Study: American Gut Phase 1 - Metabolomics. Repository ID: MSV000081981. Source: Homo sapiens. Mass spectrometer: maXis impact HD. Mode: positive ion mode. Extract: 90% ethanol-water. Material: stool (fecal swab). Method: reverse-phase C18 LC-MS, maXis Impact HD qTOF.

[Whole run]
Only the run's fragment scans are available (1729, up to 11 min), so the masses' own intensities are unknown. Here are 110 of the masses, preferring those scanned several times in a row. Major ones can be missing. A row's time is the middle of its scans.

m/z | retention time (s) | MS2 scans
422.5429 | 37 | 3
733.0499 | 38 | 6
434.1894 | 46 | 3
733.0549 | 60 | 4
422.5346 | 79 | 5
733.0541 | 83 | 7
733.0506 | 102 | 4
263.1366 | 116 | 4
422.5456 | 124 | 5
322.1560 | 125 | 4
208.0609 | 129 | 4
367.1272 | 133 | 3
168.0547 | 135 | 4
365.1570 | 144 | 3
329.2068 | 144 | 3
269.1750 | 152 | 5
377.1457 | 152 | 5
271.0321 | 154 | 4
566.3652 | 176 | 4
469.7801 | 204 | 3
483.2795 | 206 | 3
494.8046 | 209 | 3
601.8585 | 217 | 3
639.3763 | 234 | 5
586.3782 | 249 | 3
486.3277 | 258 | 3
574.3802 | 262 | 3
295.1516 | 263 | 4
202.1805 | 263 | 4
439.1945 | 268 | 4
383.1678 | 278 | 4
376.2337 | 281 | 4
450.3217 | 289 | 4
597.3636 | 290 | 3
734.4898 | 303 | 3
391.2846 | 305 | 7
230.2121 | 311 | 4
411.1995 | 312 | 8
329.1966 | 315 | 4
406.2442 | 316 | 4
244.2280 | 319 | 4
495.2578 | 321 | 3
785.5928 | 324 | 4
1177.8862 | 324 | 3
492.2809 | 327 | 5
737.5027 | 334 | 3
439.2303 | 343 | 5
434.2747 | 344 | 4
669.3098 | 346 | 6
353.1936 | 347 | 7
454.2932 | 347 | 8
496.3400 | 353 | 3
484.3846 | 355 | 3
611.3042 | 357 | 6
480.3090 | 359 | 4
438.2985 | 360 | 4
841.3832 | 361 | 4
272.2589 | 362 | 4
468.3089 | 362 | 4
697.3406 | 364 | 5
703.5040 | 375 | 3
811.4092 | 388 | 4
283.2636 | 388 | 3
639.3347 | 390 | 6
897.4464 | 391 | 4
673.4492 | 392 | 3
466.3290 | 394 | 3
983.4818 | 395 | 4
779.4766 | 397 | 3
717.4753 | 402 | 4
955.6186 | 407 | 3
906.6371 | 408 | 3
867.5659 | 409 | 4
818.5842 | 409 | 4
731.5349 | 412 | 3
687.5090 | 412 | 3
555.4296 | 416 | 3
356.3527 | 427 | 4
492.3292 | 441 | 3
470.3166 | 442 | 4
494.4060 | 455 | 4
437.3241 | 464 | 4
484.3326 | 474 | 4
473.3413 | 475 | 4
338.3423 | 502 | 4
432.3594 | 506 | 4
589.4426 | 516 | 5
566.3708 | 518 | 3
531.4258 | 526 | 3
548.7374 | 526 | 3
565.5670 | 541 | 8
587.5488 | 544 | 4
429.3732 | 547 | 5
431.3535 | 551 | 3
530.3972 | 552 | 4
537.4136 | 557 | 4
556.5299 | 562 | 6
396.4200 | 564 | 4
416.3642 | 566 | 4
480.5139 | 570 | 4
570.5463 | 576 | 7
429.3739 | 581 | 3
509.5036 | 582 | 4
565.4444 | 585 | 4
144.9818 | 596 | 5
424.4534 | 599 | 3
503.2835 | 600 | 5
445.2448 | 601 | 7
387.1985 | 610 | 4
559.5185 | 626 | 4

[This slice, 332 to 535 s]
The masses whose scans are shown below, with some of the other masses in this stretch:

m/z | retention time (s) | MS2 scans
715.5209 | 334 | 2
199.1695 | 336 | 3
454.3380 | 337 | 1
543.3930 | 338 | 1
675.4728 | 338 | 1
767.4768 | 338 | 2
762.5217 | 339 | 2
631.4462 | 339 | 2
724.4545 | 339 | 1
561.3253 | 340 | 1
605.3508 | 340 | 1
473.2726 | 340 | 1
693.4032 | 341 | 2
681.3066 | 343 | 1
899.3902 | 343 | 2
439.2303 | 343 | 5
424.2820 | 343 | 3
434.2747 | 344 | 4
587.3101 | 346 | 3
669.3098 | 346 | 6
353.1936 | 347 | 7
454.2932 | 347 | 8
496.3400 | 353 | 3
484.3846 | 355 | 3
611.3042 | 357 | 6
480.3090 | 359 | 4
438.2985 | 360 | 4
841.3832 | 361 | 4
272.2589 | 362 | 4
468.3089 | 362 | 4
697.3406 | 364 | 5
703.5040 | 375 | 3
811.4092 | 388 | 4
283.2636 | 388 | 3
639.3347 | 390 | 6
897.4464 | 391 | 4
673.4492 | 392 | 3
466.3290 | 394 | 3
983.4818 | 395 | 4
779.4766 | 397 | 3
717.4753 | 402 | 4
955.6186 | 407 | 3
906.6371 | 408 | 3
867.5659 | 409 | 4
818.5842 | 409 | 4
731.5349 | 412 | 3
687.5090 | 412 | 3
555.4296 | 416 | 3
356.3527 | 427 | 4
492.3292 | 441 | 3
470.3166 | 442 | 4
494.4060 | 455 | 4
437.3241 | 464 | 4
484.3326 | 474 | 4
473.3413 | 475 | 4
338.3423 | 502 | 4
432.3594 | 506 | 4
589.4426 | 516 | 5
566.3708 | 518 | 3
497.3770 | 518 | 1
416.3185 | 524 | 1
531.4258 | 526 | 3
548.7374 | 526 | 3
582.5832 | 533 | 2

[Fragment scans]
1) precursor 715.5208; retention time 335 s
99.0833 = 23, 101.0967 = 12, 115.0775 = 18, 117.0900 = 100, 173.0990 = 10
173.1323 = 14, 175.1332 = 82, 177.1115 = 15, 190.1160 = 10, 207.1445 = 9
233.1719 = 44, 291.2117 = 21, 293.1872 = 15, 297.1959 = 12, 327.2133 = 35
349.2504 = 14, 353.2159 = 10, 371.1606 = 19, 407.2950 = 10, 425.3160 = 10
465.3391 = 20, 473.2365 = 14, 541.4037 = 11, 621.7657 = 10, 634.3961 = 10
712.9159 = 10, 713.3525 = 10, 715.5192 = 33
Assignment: The ion is C36H75O13+. A better scan would help confirm this.

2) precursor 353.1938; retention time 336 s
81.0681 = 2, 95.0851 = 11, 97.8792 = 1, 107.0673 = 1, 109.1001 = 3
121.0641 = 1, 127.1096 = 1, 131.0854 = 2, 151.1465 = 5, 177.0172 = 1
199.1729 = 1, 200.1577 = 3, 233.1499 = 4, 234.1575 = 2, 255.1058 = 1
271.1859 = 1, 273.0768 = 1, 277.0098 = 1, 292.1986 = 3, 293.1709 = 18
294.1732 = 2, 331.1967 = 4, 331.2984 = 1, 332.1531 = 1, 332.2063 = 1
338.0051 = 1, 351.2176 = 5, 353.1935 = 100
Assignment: The ion is C17H30NaO6+. A better scan would help confirm this.
Peak assignments:
  95.0851 C7H11+
  121.0641 C8H9O+
  131.0854 C10H11+
  233.1499 C13H22NaO2+ (C4H8O4 lost)
  293.1709 C15H26NaO4+ (C2H4O2 lost)
  353.1935 precursor

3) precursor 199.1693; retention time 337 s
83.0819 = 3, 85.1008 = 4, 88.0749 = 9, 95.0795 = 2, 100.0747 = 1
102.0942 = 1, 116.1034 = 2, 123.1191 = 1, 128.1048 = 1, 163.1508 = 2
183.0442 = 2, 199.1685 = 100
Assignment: C12H23O2+; most likely C12H22O2 as [M+H]+. No structure assigned.

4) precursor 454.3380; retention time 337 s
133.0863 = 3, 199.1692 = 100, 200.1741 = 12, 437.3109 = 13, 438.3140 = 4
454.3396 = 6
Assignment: [M+NH4]+ of C22H44O8, probably CCCCCCCCCC(=O)OCCOCCOCCOCCOCCOCCO. Likely class: Fatty Acyls.
Possible structures for C22H44O8 [M+NH4]+ (probability):
  CCCCCCCCCC(=O)OCCOCCOCCOCCOCCOCCO: 0.77
  other: 0.23
Peak assignments:
  199.1692 C12H23O2+ (piece *CCOC(=O)CCCCCCCCC)
  437.3109 C22H45O8+ (NH3 lost)
  454.3396 precursor

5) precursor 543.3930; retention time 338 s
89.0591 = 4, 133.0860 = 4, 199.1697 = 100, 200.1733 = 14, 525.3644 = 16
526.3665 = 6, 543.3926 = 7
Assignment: Tentative composition C36H51N2O2+. This ion alone may not settle the call.
Peak assignments:
  199.1697 C12H23O2+
  543.3926 precursor

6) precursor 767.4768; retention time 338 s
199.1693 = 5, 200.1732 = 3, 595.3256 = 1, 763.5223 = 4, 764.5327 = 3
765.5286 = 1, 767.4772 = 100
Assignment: [M+Na]+ of C36H72O15; best candidate, uncertain: CCCCCCCCCC(=O)OCCOCCOCCOCCOCCOCCOCCOCCOCCOCCOCCOCCOCCO.

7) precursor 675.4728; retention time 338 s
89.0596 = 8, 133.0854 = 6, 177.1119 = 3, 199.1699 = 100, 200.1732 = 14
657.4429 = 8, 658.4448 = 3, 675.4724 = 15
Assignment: [M+NH4]+ of C32H64O13; best candidate, uncertain: CCCCCCCCCC(=O)OCCOCCOCCOCCOCCOCCOCCOCCOCCOCCOCCO. The selected precursor is its M+1 isotope peak.

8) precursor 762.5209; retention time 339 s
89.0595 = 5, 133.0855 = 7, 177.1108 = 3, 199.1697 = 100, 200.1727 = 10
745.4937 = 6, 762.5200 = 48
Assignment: Comes out with scan 6, and the two masses fit one molecule, C36H72O15, as [M+Na]+ there and [M+NH4]+ here. [M+NH4]+ of C36H72O15, probably CCCCCCCCCC(=O)OCCOCCOCCOCCOCCOCCOCCOCCOCCOCCOCCOCCOCCO. Likely class: Fatty Acyls.
Possible structures for C36H72O15 [M+NH4]+ (probability):
  CCCCCCCCCC(=O)OCCOCCOCCOCCOCCOCCOCCOCCOCCOCCOCCOCCOCCO: 0.73
  other: 0.27
Peak assignments:
  89.0595 C4H9O2+ (piece *CCOCCO)
  133.0855 C6H13O3+ (piece *CCOCCOCCO)
  199.1697 C12H23O2+ (piece *CCOC(=O)CCCCCCCCC)
  745.4937 C36H73O15+ (NH3 lost)
  762.5200 precursor

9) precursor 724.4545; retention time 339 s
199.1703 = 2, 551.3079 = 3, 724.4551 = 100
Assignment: Tentative composition C34H68NaO14+. The selected precursor is its M+1 isotope peak.

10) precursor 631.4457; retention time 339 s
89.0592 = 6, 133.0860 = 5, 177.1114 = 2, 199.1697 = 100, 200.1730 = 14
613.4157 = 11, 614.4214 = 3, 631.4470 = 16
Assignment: By mass alone: 89.0592 C4H9O2+. Candidate ion formulas, none certain: C40H59N2O4+, score 0.17. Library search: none.

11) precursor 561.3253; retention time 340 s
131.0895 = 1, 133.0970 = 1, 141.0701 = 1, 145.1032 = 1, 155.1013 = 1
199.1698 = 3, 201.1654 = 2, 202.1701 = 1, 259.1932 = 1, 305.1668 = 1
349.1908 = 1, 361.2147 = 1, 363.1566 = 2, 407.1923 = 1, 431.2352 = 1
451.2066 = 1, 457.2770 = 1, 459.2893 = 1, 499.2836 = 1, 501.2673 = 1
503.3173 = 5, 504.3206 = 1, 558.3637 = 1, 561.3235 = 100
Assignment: [M+Na]+ of C26H50O11; best candidate, uncertain: CCCCCCCCCC(=O)OCCOCCOCCOCCOCCOCCOCCOCC(=O)O.

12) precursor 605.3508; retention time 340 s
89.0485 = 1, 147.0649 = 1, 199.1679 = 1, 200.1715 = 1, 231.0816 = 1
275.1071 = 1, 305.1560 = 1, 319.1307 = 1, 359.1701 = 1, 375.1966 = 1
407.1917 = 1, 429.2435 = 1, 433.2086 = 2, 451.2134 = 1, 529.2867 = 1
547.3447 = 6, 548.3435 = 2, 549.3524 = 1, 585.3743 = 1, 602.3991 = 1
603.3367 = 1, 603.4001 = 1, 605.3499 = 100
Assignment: [M+Na]+ of C28H54O12, probably CCCCCCCCCC(=O)OCCOCCOCCOCCOCCOCCOCCOCCOCC(=O)O.

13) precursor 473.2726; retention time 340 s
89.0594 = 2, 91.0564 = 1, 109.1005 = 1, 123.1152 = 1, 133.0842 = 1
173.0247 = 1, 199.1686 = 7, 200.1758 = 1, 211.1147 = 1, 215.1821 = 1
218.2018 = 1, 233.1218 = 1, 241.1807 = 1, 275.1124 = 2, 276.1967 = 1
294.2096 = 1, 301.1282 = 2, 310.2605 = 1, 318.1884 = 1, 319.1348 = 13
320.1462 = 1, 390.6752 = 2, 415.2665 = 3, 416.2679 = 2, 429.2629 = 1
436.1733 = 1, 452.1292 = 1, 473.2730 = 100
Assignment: [M+Na]+ of C22H42O9; best candidate, uncertain: CCCCCCCCCC(=O)OCCOCCOCCOCCOCCOCC(=O)O. A better scan would help confirm this.
Possible structures for C22H42O9 [M+Na]+ (probability):
  CCCCCCCCCC(=O)OCCOCCOCCOCCOCCOCC(=O)O: 0.62
  other: 0.38
Peak assignments:
  89.0594 C4H9O2+
  109.1005 C8H13+
  199.1686 C12H23O2+
  241.1807 C14H25O3+
  275.1124 C12H19O7+
  319.1348 C12H24NaO8+ (C10H18O lost)
  473.2730 precursor

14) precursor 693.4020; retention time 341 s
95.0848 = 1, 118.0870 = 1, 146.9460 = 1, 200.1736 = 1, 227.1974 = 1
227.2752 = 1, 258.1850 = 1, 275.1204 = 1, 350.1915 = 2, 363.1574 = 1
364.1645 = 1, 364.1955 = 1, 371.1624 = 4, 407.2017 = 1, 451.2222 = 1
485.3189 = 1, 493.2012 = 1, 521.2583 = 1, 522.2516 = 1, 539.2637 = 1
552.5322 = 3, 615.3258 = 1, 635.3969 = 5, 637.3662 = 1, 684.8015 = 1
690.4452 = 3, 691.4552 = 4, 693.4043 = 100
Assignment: Tentative composition C32H62NaO14+. This ion alone may not settle the call.

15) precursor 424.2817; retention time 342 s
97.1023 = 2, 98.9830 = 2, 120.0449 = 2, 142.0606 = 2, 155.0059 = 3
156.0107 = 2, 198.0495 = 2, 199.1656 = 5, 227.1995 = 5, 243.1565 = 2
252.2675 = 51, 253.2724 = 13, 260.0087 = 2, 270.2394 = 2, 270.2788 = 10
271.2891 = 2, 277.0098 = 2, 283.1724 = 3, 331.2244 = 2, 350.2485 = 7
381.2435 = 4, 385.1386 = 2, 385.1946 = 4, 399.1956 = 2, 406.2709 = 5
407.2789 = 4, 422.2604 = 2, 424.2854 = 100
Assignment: Likely the lipid LPE O-15:1 (C20H42NO6P, [M+H]+).
Peak assignments:
  120.0449 C7H6NO+
  227.1995 C14H27O2+ (C6H16NO4P lost)
  252.2675 C17H34N+ (C3H9O6P lost)
  270.2788 C17H36NO+ (C3H7O5P lost)
  406.2709 C20H41NO5P+ (H2O lost)
  424.2854 precursor

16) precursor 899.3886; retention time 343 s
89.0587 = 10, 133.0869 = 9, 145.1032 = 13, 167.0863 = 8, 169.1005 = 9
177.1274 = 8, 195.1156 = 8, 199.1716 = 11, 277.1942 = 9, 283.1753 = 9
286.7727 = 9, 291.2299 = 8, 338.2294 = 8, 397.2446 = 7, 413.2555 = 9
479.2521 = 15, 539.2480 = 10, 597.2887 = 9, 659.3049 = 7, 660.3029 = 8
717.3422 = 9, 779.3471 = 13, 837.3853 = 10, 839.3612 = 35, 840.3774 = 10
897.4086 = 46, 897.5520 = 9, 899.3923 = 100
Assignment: Tentative composition C41H64NaO20+. A better scan would help confirm this.

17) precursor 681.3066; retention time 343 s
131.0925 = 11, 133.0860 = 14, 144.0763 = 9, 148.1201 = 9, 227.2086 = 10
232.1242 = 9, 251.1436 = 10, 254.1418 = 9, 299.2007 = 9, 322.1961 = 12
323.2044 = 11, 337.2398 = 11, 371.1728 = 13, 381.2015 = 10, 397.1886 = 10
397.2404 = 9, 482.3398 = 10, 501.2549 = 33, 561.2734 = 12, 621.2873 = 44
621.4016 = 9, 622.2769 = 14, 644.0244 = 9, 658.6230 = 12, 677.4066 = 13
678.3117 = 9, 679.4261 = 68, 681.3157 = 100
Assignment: Neutral losses: C2H4O2 to 621.2873. By mass alone: 144.0763 C5H10N3O2+. No confident formula. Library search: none.

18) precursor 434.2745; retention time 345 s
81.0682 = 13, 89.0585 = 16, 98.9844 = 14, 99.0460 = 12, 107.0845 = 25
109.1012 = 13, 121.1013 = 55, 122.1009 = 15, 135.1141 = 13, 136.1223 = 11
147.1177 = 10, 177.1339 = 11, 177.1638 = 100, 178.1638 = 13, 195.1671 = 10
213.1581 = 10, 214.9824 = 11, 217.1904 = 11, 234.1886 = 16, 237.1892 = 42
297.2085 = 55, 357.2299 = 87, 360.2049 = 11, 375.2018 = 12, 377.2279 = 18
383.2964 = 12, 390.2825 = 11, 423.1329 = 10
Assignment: Tentative composition C21H40NO8+.

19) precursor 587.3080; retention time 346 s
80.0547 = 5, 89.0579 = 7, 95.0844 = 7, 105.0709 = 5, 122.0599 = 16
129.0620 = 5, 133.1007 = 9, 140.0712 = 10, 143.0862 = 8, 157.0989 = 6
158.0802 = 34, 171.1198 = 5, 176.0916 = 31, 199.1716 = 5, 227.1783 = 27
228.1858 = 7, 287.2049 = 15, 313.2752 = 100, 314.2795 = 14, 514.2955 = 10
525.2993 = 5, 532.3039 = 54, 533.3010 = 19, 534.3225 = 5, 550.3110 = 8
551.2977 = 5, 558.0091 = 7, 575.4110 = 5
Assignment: Tentative composition C29H47O12+. A better scan would help confirm this.

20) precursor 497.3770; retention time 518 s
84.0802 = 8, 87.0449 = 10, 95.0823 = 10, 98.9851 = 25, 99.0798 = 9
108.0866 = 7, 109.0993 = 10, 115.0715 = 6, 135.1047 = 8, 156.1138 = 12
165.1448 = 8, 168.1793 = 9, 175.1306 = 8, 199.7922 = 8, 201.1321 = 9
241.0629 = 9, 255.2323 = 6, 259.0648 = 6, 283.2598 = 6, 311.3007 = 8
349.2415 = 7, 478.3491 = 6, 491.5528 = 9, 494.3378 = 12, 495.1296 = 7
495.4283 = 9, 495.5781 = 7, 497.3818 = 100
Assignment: By mass alone: 87.0449 C4H7O2+, 84.0802 C5H10N+. Possible markers: 84.0802 (lysine or pipecolate immonium). No confident formula. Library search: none.

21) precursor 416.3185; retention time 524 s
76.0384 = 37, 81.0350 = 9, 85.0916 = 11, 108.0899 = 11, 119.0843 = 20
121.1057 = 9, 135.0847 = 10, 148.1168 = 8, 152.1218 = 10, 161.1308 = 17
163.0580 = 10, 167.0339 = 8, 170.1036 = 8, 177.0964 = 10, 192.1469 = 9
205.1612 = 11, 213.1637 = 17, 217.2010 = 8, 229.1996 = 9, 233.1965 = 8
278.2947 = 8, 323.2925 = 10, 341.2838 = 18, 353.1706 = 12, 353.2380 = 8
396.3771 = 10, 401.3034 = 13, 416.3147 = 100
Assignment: Tentative composition C26H42NO3+. A better scan would help confirm this.

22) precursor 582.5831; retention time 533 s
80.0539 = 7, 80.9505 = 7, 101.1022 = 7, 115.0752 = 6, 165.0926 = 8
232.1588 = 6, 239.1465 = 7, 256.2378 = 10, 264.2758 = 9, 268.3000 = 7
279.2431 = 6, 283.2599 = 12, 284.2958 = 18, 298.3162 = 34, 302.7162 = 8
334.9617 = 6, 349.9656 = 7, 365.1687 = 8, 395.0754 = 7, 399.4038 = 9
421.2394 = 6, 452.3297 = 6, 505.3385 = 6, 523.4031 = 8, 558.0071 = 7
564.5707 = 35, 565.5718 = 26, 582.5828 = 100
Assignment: A weak lead: Cer 37:0;O2, C37H75NO3, [M+H]+.

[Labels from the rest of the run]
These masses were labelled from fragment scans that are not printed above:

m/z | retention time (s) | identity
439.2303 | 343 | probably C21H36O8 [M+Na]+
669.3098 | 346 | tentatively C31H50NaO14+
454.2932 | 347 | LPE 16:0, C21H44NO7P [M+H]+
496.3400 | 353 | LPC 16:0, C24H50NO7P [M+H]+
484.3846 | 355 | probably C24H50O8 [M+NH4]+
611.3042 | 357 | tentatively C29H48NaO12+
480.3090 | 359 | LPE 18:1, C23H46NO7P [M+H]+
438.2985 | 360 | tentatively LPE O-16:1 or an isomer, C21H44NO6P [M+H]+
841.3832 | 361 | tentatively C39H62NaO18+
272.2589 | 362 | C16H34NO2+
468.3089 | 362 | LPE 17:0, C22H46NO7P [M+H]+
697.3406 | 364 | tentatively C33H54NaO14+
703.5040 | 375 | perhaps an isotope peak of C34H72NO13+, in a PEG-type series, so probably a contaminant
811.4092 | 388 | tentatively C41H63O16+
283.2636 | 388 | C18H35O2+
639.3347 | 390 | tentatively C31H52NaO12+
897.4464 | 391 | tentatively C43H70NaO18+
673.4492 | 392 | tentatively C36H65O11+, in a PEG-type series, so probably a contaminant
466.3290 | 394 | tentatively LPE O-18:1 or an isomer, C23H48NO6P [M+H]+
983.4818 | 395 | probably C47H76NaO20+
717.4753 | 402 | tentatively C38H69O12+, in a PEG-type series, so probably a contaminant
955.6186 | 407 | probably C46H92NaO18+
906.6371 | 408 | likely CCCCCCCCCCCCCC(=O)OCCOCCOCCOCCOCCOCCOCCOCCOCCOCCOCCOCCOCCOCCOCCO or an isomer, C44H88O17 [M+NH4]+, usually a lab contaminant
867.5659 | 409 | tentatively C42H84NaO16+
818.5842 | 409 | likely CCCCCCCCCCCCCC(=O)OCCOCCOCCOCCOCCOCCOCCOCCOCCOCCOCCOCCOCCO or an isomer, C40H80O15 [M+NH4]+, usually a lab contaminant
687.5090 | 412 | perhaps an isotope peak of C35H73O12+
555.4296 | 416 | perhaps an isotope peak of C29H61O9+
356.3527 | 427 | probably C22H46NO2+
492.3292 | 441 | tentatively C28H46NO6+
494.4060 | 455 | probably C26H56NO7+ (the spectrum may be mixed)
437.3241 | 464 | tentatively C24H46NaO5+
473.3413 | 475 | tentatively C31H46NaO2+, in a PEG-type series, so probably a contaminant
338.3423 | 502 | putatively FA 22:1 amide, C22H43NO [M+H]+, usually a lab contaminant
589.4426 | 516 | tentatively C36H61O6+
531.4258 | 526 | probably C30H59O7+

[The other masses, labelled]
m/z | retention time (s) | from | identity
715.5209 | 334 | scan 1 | probably C36H75O13+
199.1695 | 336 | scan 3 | probably C12H22O2 [M+H]+
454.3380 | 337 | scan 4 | likely CCCCCCCCCC(=O)OCCOCCOCCOCCOCCOCCO, C22H44O8 [M+NH4]+, usually a lab contaminant
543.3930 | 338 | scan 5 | tentatively C36H51N2O2+
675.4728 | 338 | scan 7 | perhaps an isotope peak of C32H68NO13+
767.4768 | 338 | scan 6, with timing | probably [M+Na]+ of the molecule that gives 762.5217 (C36H72O15), usually a lab contaminant
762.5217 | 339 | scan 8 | likely CCCCCCCCCC(=O)OCCOCCOCCOCCOCCOCCOCCOCCOCCOCCOCCOCCOCCO, C36H72O15 [M+NH4]+, usually a lab contaminant
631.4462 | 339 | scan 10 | not assigned
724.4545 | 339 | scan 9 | perhaps an isotope peak of C34H68NaO14+
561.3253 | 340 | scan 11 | tentatively CCCCCCCCCC(=O)OCCOCCOCCOCCOCCOCCOCCOCC(=O)O, C26H50O11 [M+Na]+, usually a lab contaminant
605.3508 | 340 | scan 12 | likely CCCCCCCCCC(=O)OCCOCCOCCOCCOCCOCCOCCOCCOCC(=O)O, C28H54O12 [M+Na]+, usually a lab contaminant
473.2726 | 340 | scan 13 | tentatively CCCCCCCCCC(=O)OCCOCCOCCOCCOCCOCC(=O)O, C22H42O9 [M+Na]+, usually a lab contaminant
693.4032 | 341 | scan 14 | tentatively C32H62NaO14+
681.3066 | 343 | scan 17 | not assigned
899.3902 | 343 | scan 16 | tentatively C41H64NaO20+
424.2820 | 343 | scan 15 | likely LPE O-15:1, C20H42NO6P [M+H]+
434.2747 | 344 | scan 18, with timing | probably [M+NH4]+ of the molecule that gives 439.2303 (C21H36O8)
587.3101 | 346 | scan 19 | tentatively C29H47O12+
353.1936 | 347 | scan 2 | probably C17H30NaO6+
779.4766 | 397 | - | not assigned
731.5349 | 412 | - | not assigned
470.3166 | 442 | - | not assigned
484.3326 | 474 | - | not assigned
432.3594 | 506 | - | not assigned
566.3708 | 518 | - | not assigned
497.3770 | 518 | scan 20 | not assigned
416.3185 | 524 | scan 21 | tentatively C26H42NO3+
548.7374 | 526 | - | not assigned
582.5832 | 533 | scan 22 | tentatively Cer 37:0;O2, C37H75NO3 [M+H]+

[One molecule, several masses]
- At 339 s, 2 masses probably come from one molecule, likely CCCCCCCCCC(=O)OCCOCCOCCOCCOCCOCCOCCOCCOCCOCCOCCOCCOCCO (C36H72O15), usually a lab contaminant: 762.5217 [M+NH4]+ and 767.4768 [M+Na]+.
- At 343 s, 2 masses probably come from one molecule, C21H36O8: 439.2303 [M+Na]+ and 434.2747 [M+NH4]+.